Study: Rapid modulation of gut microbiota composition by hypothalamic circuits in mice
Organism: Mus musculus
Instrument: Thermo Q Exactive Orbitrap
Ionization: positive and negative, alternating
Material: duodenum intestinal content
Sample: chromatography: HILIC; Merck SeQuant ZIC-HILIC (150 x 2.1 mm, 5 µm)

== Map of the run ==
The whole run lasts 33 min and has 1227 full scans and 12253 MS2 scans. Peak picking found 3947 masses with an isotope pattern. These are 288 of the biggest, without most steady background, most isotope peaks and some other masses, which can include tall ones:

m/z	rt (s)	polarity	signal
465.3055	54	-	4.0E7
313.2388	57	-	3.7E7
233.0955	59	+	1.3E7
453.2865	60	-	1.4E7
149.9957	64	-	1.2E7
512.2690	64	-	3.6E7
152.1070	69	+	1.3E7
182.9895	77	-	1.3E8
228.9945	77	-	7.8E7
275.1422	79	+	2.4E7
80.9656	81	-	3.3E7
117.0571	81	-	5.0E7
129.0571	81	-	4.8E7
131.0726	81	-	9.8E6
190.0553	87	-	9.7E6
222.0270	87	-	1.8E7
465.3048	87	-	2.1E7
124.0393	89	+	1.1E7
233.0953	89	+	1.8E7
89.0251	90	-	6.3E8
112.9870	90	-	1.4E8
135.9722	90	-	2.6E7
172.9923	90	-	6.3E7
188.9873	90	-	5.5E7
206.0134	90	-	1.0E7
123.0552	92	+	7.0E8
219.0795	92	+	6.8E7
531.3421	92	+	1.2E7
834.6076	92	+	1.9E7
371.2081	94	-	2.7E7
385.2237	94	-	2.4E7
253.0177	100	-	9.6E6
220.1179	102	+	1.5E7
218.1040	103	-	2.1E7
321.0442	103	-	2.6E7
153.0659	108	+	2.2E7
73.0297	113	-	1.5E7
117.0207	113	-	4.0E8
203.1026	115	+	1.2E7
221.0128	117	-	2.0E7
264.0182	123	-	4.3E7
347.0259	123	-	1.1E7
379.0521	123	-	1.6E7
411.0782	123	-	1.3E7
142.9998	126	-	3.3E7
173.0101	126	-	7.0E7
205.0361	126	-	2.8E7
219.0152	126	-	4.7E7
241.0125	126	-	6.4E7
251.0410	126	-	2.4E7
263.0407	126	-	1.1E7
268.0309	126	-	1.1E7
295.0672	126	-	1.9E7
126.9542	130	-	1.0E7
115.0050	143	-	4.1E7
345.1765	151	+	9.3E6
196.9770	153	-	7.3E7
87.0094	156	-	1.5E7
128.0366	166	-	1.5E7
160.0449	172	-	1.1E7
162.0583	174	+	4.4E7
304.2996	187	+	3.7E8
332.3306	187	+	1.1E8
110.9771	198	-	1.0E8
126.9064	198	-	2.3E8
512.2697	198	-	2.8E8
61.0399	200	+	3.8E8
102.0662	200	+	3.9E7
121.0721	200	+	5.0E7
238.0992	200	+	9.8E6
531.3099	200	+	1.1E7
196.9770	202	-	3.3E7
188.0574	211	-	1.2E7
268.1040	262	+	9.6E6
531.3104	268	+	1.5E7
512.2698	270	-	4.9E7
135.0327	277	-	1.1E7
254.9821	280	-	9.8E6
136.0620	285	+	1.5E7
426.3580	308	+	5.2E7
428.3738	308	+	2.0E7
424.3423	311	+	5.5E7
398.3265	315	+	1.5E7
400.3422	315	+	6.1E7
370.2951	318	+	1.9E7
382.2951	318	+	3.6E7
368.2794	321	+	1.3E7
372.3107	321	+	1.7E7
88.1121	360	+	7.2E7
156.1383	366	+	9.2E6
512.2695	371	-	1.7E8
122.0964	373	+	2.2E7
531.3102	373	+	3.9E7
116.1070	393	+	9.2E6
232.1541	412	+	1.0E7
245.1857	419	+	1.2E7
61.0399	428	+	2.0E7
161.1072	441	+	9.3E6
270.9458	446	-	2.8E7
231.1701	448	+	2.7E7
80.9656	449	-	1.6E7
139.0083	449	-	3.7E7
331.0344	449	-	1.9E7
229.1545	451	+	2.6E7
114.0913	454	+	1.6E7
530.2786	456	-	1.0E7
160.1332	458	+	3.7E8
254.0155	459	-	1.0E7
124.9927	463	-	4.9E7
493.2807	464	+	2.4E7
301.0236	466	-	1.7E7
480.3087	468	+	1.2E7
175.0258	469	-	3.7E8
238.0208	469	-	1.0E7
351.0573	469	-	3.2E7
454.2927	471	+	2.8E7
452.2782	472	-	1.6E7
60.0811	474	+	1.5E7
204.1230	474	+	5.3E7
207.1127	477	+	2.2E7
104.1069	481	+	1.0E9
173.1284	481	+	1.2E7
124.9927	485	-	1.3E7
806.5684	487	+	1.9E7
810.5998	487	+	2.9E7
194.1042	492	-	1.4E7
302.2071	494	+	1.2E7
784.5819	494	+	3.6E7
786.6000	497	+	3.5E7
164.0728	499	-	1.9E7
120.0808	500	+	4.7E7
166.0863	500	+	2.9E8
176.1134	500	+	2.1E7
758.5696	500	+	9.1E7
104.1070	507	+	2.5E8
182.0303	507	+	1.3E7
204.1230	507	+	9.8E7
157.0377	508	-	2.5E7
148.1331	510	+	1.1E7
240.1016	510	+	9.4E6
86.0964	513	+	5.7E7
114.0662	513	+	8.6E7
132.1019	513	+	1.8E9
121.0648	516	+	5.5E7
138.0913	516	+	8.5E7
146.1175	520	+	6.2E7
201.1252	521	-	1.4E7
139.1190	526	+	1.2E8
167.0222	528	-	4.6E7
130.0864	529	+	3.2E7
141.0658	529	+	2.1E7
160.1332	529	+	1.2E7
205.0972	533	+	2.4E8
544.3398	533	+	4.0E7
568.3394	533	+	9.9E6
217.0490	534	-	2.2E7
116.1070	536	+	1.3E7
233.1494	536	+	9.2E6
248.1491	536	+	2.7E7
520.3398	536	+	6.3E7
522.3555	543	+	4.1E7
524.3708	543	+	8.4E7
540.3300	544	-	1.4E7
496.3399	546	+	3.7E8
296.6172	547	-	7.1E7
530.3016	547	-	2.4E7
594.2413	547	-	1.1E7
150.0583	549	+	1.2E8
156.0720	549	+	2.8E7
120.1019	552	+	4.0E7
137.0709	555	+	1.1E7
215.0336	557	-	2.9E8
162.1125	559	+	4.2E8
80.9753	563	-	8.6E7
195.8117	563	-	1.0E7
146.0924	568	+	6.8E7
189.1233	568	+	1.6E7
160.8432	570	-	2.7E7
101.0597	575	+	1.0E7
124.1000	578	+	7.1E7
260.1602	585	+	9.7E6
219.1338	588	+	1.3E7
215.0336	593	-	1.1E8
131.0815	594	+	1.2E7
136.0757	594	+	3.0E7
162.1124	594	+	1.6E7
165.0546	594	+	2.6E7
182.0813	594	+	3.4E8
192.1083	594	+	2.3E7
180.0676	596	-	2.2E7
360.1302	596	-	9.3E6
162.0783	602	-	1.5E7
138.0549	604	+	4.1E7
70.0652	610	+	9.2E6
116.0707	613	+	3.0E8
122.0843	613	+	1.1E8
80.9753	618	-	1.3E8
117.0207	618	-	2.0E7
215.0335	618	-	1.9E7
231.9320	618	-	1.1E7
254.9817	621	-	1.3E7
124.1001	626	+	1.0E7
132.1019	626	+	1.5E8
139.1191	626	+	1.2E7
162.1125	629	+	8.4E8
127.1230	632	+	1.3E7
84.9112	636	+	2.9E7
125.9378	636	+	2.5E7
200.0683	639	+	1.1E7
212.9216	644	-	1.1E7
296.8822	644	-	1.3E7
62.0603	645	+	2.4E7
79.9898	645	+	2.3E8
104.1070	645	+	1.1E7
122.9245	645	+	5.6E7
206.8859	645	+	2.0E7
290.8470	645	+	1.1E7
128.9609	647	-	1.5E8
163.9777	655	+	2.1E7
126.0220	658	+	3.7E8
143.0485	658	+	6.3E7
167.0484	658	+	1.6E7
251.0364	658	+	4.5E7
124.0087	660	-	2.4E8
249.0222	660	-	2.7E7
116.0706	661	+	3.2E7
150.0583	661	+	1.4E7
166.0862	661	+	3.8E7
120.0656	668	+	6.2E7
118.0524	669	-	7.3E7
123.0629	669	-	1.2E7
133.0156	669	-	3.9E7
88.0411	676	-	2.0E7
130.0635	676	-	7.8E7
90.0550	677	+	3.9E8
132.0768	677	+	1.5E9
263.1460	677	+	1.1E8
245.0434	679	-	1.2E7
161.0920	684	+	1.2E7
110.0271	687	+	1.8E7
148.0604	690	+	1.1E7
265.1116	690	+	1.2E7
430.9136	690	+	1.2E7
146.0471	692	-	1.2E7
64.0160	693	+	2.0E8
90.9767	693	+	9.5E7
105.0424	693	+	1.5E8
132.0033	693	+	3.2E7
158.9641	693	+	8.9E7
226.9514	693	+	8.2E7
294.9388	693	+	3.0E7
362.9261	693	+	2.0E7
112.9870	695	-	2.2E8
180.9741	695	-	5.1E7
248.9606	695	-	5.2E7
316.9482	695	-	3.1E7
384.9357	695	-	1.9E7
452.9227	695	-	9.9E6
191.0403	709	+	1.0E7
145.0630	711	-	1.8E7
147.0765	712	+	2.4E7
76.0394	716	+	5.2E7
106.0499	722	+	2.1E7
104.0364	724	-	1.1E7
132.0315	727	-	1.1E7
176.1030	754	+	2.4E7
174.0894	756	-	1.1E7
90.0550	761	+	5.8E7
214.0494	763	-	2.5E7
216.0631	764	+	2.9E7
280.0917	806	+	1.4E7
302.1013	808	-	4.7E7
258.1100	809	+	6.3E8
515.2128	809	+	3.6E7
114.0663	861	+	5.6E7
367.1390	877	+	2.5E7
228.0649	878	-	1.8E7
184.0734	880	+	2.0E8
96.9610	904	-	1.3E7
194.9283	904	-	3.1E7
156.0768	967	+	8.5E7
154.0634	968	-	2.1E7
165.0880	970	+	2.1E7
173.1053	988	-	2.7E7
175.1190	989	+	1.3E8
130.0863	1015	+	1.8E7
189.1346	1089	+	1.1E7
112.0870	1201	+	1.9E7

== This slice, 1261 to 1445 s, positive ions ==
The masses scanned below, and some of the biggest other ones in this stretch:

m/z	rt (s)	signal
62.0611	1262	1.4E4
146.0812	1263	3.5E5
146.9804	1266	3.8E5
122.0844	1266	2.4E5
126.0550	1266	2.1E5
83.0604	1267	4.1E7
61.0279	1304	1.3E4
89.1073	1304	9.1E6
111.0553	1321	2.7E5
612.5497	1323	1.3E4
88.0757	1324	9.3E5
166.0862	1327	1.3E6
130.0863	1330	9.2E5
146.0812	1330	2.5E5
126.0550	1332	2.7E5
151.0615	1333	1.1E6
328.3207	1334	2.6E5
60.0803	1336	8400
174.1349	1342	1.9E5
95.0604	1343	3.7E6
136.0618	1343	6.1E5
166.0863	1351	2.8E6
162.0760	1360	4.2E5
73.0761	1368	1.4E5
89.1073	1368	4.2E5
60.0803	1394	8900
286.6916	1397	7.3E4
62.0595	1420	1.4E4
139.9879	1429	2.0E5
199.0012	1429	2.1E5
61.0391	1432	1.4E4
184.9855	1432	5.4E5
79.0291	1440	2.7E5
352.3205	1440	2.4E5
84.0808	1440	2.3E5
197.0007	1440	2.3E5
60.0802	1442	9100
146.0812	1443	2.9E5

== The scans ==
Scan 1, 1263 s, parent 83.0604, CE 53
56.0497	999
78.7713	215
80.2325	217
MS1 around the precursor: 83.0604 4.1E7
C4H7N2+; most likely C4H6N2 as [M+H]+. No structure assigned. A better scan would help confirm this.
Structure candidates for C4H6N2 [M+H]+, most likely first:
Fomepizole, Cc1cn[nH]c1 (0.33)
1-Methylimidazole, Cn1ccnc1 (0.07)
4-methylimidazole, Cc1cnc[nH]1 (0.03)
not listed (0.57)
Peak assignments:
56.0497 C3H6N+ (HCN lost)

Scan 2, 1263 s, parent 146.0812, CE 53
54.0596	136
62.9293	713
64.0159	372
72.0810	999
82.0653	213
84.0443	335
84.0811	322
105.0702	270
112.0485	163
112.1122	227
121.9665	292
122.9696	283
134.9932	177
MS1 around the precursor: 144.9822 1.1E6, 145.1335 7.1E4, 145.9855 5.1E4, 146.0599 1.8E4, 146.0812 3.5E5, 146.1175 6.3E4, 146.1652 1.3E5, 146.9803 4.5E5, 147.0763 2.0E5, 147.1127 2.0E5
C6H12NO3+; most likely C6H11NO3 as [M+H]+. No structure assigned. Much of the strong signal is not assigned to this ion.

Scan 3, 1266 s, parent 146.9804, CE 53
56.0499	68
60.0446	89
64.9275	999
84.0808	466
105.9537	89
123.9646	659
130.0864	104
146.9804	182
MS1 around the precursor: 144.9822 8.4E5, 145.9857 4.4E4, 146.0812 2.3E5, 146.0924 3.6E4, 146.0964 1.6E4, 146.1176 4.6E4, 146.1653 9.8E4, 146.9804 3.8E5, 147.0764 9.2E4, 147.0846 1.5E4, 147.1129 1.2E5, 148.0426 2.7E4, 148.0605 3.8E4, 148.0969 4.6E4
Likely inorganic or metal-containing ion.

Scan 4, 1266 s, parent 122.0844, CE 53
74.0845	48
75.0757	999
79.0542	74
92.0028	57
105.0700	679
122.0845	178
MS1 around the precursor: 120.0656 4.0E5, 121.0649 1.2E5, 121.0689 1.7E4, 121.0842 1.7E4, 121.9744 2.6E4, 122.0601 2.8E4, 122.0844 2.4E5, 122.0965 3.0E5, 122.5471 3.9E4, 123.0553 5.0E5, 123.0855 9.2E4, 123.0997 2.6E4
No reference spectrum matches. No formula scored well. By mass alone: 79.0542 C6H7+. The spectrum may be mixed.

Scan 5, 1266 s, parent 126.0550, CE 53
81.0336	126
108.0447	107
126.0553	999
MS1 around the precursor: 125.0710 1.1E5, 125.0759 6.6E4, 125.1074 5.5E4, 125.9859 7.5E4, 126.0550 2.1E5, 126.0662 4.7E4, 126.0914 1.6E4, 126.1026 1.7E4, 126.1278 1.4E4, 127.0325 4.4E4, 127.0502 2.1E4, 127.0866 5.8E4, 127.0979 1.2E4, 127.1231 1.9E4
The ion is C6H8NO2+. A better scan would help confirm this.
Structure candidates for C6H7NO2 [M+H]+, most likely first:
4-Aminocatechol, Nc1ccc(O)c(O)c1 (0.07)
aminohydroquinone, Nc1cc(O)ccc1O (0.03)
not listed (0.90)
Peak assignments:
81.0336 C5H5O+ (CH3NO lost)
108.0447 C6H6NO+ (H2O lost)
126.0553 precursor

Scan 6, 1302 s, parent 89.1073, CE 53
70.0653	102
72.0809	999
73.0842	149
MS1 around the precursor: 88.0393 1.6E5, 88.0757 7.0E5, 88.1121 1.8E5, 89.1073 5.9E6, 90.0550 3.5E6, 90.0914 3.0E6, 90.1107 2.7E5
The ion is C4H13N2+. Likely class: Organonitrogen compounds.
Structure candidates for C4H12N2 [M+H]+, most likely first:
1,1-Dimethylethylenediamine, CN(C)CCN (0.49)
Putrescine, NCCCCN (0.07)
not listed (0.44)
Peak assignments:
72.0809 C4H10N+ (NH3 lost)

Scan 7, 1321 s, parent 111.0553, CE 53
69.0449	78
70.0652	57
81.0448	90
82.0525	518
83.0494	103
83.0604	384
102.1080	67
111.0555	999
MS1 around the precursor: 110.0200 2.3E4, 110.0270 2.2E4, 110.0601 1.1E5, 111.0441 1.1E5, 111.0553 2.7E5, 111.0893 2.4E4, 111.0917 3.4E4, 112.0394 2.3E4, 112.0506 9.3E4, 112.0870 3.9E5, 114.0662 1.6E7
C5H7N2O+; most likely C5H6N2O as [M+H]+. No structure assigned. Likely class: Azoles.
Structure candidates for C5H6N2O [M+H]+, most likely first:
Imidazole-4-acetaldehyde, O=CCc1c[nH]cn1 (0.38)
2-(1H-imidazol-2-yl)ethenol, OC=Cc1ncc[nH]1 (0.08)
1,2-dihydropyrazine-2-carbaldehyde, O=CC1C=NC=CN1 (0.05)
not listed (0.49)
Peak assignments:
69.0449 C3H5N2+ (C2H2O lost)
81.0448 C4H5N2+ (CH2O lost)
83.0604 C4H7N2+ (CO lost)
111.0555 precursor

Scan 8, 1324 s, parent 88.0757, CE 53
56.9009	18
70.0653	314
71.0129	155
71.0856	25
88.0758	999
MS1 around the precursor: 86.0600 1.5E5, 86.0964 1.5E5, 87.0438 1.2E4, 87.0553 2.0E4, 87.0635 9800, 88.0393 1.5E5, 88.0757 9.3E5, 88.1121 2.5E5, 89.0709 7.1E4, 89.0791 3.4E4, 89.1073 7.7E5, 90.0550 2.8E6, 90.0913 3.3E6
C4H10NO+; most likely C4H9NO as [M+H]+. No structure assigned.
Structure candidates for C4H9NO [M+H]+, most likely first:
2-(1-Aziridinyl)ethanol, OCCN1CC1 (0.32)
pyrrolidin-3-ol, OC1CCNC1 (0.06)
3-aminobutan-2-one, CC(=O)C(C)N (0.05)
not listed (0.57)
Peak assignments:
70.0653 C4H8N+ (H2O lost)
88.0758 precursor

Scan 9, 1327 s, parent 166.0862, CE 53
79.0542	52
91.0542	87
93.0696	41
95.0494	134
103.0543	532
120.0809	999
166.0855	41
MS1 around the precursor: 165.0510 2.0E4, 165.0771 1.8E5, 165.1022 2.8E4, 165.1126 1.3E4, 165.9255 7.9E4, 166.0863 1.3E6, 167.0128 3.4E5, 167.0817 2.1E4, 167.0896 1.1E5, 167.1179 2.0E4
Putatively Phenylalanine (C9H11NO2, [M+H]+): NC(Cc1ccccc1)C(=O)O.
Peak assignments:
79.0542 C6H7+ (*c1ccccc1)
91.0542 C7H7+ benzyl/tropylium
93.0696 C7H9+ (*Cc1ccccc1)
95.0494 C6H7O+ (C3H5NO lost)
103.0543 C8H7+ (CH5NO2 lost)
120.0809 C8H10N+ phenylalanine immonium
166.0855 precursor

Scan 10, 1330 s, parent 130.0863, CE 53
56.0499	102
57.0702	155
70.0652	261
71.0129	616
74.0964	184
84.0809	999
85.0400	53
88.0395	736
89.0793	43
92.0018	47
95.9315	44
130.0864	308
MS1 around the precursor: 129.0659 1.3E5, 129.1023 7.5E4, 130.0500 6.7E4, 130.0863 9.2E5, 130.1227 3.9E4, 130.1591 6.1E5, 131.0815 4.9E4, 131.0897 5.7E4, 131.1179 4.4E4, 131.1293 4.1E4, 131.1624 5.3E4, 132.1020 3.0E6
The ion is C6H12NO2+. Likely class: Carboxylic acids and derivatives.
Peak assignments:
56.0499 C3H6N+ (C3H6O2 lost)
57.0702 C4H9+ (C2H3NO2 lost)
70.0652 C4H8N+ (C2H4O2 lost)
71.0129 C3H3O2+ (C3H9N lost)
74.0964 C4H12N+ (C2O2 lost)
84.0809 C5H10N+ (CH2O2 lost)
88.0395 C3H6NO2+ (C3H6 lost)
130.0864 precursor

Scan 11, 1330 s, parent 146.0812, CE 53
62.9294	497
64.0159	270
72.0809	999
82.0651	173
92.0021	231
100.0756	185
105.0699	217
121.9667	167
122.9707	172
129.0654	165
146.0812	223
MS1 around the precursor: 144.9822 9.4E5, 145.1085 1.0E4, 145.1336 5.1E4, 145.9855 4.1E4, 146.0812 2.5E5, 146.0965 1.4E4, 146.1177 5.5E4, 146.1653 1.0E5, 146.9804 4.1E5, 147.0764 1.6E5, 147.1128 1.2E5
C6H12NO3+; most likely C6H11NO3 as [M+H]+. No structure assigned. Likely class: Carboxylic acids and derivatives.
Structure candidates for C6H11NO3 [M+H]+, most likely first:
O=C(O)C1CCC(O)CN1 (0.07)
3-amino-4-methyl-2-oxopentanoic acid, CC(C)C(N)C(=O)C(=O)O (0.05)
2-formamido-3-methylbutanoic acid, CC(C)C(NC=O)C(=O)O (0.05)
not listed (0.83)
Peak assignments:
72.0809 C4H10N+ (C2H2O3 lost)
82.0651 C5H8N+ (CH2O2 + H2O lost)
100.0756 C5H10NO+ (CH2O2 lost)
146.0812 precursor

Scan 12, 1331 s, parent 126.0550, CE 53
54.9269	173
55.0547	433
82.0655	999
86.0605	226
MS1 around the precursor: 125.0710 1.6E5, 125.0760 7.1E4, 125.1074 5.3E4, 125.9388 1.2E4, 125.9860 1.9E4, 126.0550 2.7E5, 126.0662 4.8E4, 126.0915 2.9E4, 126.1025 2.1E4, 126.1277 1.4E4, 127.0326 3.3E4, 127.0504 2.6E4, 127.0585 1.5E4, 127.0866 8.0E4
The ion is C6H8NO2+.
Peak assignments:
55.0547 C4H7+ (C2HNO2 lost)
82.0655 C5H8N+ (CO2 lost)

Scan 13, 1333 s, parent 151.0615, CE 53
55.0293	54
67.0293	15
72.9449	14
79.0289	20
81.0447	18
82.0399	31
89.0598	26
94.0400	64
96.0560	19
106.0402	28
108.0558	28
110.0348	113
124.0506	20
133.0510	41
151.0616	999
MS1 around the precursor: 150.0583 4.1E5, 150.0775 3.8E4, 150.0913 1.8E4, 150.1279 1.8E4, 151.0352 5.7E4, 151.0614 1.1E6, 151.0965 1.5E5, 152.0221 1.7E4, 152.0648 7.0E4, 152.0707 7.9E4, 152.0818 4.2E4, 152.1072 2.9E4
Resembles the [M+H]+ spectrum of Hypoxanthine (O=c1[nH]cnc2[nH]cnc12, m/z 137.0458); the precursor differs by +CH2. Formula C6H6N4O, [M+H]+. The link is tentative.
Peak assignments:
55.0293 C2H3N2+ (C4H4N2O lost)
67.0293 C3H3N2+ (C3H4N2O lost)
79.0289 C4H3N2+ (C2H4N2O lost)
81.0447 C4H5N2+ (C2H2N2O lost)
82.0399 C3H4N3+ (C3H3NO lost)
94.0400 C4H4N3+ (C2H3NO lost)
96.0560 C4H6N3+ (C2HNO lost)
106.0402 C5H4N3+ (CH3NO lost)
108.0558 C5H6N3+ (HNCO lost)
110.0348 C4H4N3O+ (C2H3N lost)
124.0506 C5H6N3O+ (HCN lost)
133.0510 C6H5N4+ (H2O lost)
151.0616 precursor

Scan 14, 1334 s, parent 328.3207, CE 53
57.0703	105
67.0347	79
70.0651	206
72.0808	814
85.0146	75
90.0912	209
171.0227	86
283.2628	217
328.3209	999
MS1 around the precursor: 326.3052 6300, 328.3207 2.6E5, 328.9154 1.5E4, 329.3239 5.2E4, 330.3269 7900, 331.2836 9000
C20H42NO2+; most likely C20H41NO2 as [M+H]+. No structure assigned. Likely class: Fatty Acyls.
Structure candidates for C20H41NO2 [M+H]+, most likely first:
2-(dimethylamino)ethyl hexadecanoate, CCCCCCCCCCCCCCCC(=O)OCCN(C)C (0.16)
1-(dimethylamino)ethyl hexadecanoate, CCCCCCCCCCCCCCCC(=O)OC(C)N(C)C (0.09)
not listed (0.75)
Peak assignments:
57.0703 C4H9+
70.0651 C4H8N+
72.0808 C4H10N+
90.0912 C4H12NO+
283.2628 C18H35O2+ (C2H7N lost)
328.3209 precursor

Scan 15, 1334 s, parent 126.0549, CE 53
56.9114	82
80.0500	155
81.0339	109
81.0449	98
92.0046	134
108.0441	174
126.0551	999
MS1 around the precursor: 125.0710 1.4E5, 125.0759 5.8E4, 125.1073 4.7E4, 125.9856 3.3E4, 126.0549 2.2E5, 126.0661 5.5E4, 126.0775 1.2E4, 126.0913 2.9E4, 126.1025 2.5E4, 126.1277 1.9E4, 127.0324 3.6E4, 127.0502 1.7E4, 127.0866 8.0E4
C6H8NO2+; most likely C6H7NO2 as [M+H]+. No structure assigned. Likely class: Phenols.
Peak assignments:
80.0500 C5H6N+ (CH2O2 lost)
81.0339 C5H5O+ (CH3NO lost)
108.0441 C6H6NO+ (H2O lost)
126.0551 precursor

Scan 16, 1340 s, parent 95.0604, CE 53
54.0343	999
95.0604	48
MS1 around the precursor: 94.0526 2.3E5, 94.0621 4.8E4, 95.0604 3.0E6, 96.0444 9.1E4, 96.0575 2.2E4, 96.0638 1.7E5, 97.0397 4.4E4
The ion is C5H7N2+. May be an in-source fragment.
Peak assignments:
54.0343 C3H4N+ (C2H3N lost)
95.0604 precursor

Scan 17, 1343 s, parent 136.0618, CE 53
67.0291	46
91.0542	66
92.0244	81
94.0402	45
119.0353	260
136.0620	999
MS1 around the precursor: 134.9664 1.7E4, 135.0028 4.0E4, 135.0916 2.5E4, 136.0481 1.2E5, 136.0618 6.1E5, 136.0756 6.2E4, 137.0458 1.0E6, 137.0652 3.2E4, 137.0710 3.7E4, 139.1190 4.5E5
The ion is C5H6N5+. Likely class: Imidazopyrimidines.
Peak assignments:
67.0291 C3H3N2+ (C2H3N3 lost)
92.0244 C4H2N3+ (CH4N2 lost)
94.0402 C4H4N3+ (CH2N2 lost)
119.0353 C5H3N4+ (NH3 lost)
136.0620 precursor

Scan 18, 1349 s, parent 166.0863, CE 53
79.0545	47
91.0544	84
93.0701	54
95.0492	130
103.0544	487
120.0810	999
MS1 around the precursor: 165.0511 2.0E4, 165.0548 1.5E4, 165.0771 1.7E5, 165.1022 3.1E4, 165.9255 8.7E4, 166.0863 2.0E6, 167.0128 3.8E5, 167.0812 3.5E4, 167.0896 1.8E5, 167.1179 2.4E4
C9H11NO2, seen as [M+H]+. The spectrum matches Phenylalanine, NC(Cc1ccccc1)C(=O)O (MSI level 2).
Peak assignments:
79.0545 C6H7+ (*c1ccccc1)
91.0544 C7H7+ benzyl/tropylium
93.0701 C7H9+ (*Cc1ccccc1)
95.0492 C6H7O+ (C3H5NO lost)
103.0544 C8H7+ (CH5NO2 lost)
120.0810 C8H10N+ phenylalanine immonium

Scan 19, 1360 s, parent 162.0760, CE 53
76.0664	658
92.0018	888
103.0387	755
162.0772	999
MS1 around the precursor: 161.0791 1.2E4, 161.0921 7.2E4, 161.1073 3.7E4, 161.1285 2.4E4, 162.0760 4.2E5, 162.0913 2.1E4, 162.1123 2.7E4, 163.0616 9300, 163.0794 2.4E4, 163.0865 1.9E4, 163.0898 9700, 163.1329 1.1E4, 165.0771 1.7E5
Best ion formula, uncertain: C6H12NO4+.

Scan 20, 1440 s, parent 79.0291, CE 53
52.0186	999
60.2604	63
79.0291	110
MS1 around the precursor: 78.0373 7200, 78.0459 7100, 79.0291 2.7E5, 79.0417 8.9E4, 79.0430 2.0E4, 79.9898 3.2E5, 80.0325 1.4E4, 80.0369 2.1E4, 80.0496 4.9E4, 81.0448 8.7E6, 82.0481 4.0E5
C4H3N2+; most likely C4H2N2 as [M+H]+. No structure assigned. A better scan would help confirm this.
Peak assignments:
52.0186 C3H2N+ (HCN lost)
79.0291 precursor

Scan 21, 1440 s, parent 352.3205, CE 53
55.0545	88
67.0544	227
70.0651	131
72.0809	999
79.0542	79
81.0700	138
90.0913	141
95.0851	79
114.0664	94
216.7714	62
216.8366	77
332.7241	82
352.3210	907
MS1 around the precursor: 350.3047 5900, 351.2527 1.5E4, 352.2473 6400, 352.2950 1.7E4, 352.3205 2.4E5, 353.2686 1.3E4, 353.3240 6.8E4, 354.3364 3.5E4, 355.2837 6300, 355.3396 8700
Tentatively 2-(dimethylamino)ethyl (9Z,12Z)-octadeca-9,12-dienoate, CCCCCC=CCC=CCCCCCCCC(=O)OCCN(C)C or a related isomer (C22H41NO2, [M+H]+).
Peak assignments:
55.0545 C4H7+
67.0544 C5H7+
70.0651 C4H8N+
72.0809 C4H10N+
79.0542 C6H7+
81.0700 C6H9+
90.0913 C4H12NO+
95.0851 C7H11+
352.3210 precursor

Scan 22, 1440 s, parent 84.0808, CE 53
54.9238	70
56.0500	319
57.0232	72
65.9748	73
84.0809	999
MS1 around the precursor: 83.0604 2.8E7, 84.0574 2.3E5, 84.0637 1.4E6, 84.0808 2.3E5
C5H10N+; most likely C5H9N as [M+H]+. No structure assigned. The spectrum may be mixed.
Structure candidates for C5H9N [M+H]+, most likely first:
Pentanenitrile, CCCCC#N (0.17)
2-Methylbutyronitrile, CCC(C)C#N (0.07)
not listed (0.76)
Peak assignments:
56.0500 C3H6N+ (C2H4 lost)
84.0809 precursor

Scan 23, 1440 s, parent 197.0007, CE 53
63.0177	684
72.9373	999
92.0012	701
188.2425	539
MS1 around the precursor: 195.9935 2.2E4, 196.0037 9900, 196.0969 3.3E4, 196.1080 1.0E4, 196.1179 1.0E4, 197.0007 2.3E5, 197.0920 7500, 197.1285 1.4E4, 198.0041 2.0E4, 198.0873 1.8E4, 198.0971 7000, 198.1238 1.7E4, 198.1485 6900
Likely inorganic or metal-containing ion. A better scan would help confirm this.

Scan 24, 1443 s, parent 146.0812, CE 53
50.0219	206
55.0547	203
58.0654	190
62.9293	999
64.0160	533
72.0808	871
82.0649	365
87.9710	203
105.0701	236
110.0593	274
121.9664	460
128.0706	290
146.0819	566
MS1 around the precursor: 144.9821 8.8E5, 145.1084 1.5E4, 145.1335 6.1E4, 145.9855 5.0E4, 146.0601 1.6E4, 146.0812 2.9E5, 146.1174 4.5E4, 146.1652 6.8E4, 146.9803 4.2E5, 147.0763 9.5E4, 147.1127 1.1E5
C6H12NO3+; most likely C6H11NO3 as [M+H]+. No structure assigned. Likely class: Carboxylic acids and derivatives.
Structure candidates for C6H11NO3 [M+H]+, most likely first:
O=C(O)C1CCC(O)CN1 (0.07)
3-amino-4-methyl-2-oxopentanoic acid, CC(C)C(N)C(=O)C(=O)O (0.05)
2-formamido-3-methylbutanoic acid, CC(C)C(NC=O)C(=O)O (0.05)
not listed (0.83)
Peak assignments:
55.0547 C4H7+ (C2H5NO3 lost)
58.0654 C3H8N+ (C3H4O3 lost)
72.0808 C4H10N+ (C2H2O3 lost)
82.0649 C5H8N+ (CH2O2 + H2O lost)
110.0593 C6H8NO+ (2 H2O lost)
128.0706 C6H10NO2+ (H2O lost)
146.0819 precursor

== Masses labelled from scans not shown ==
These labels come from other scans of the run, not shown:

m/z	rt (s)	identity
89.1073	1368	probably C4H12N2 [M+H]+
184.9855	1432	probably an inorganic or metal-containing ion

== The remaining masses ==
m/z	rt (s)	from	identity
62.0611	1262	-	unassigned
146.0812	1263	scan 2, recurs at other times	probably C6H11NO3 [M+H]+ (the spectrum may be mixed) (perhaps background, or a peak's tail)
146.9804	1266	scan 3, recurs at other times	probably an inorganic or metal-containing ion (perhaps background, or a peak's tail)
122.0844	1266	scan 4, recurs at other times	unassigned (perhaps background, or a peak's tail)
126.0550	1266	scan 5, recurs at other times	probably C6H8NO2+ (perhaps background, or a peak's tail)
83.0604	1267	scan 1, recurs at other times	probably C4H6N2 [M+H]+ (perhaps background, or a peak's tail)
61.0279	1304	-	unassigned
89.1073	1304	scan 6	C4H13N2+
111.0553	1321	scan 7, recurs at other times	probably C5H6N2O [M+H]+ (perhaps background, or a peak's tail)
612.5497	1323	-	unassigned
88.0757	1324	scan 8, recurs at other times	probably C4H9NO [M+H]+ (perhaps background, or a peak's tail)
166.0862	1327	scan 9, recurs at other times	putatively Phenylalanine, C9H11NO2 [M+H]+ (perhaps background, or a peak's tail)
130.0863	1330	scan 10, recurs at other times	C6H12NO2+ (perhaps background, or a peak's tail)
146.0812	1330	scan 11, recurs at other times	probably C6H11NO3 [M+H]+ (perhaps background, or a peak's tail)
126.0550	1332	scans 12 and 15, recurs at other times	probably C6H7NO2 [M+H]+ (perhaps background, or a peak's tail)
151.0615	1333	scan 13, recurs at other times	probably C6H6N4O [M+H]+ (perhaps background, or a peak's tail)
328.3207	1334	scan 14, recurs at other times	probably C20H41NO2 [M+H]+ (perhaps background, or a peak's tail)
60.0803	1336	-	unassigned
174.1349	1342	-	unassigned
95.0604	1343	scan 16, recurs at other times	C5H7N2+ (perhaps background, or a peak's tail)
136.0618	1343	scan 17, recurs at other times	C5H6N5+ (perhaps background, or a peak's tail)
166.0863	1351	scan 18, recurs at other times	putatively Phenylalanine, C9H11NO2 [M+H]+ (perhaps background, or a peak's tail)
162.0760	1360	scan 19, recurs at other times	tentatively C6H12NO4+ (perhaps background, or a peak's tail)
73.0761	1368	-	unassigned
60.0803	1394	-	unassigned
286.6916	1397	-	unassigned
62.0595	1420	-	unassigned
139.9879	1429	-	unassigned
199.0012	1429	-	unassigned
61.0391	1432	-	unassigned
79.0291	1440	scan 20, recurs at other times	probably C4H2N2 [M+H]+ (perhaps background, or a peak's tail)
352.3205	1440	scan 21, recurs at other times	tentatively 2-(dimethylamino)ethyl (9Z,12Z)-octadeca-9,12-dienoate or an isomer, C22H41NO2 [M+H]+ (perhaps background, or a peak's tail)
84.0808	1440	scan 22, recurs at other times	probably C5H9N [M+H]+ (the spectrum may be mixed) (perhaps background, or a peak's tail)
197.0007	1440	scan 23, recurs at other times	probably an inorganic or metal-containing ion (perhaps background, or a peak's tail)
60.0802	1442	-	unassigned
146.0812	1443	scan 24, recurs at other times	probably C6H11NO3 [M+H]+ (perhaps background, or a peak's tail)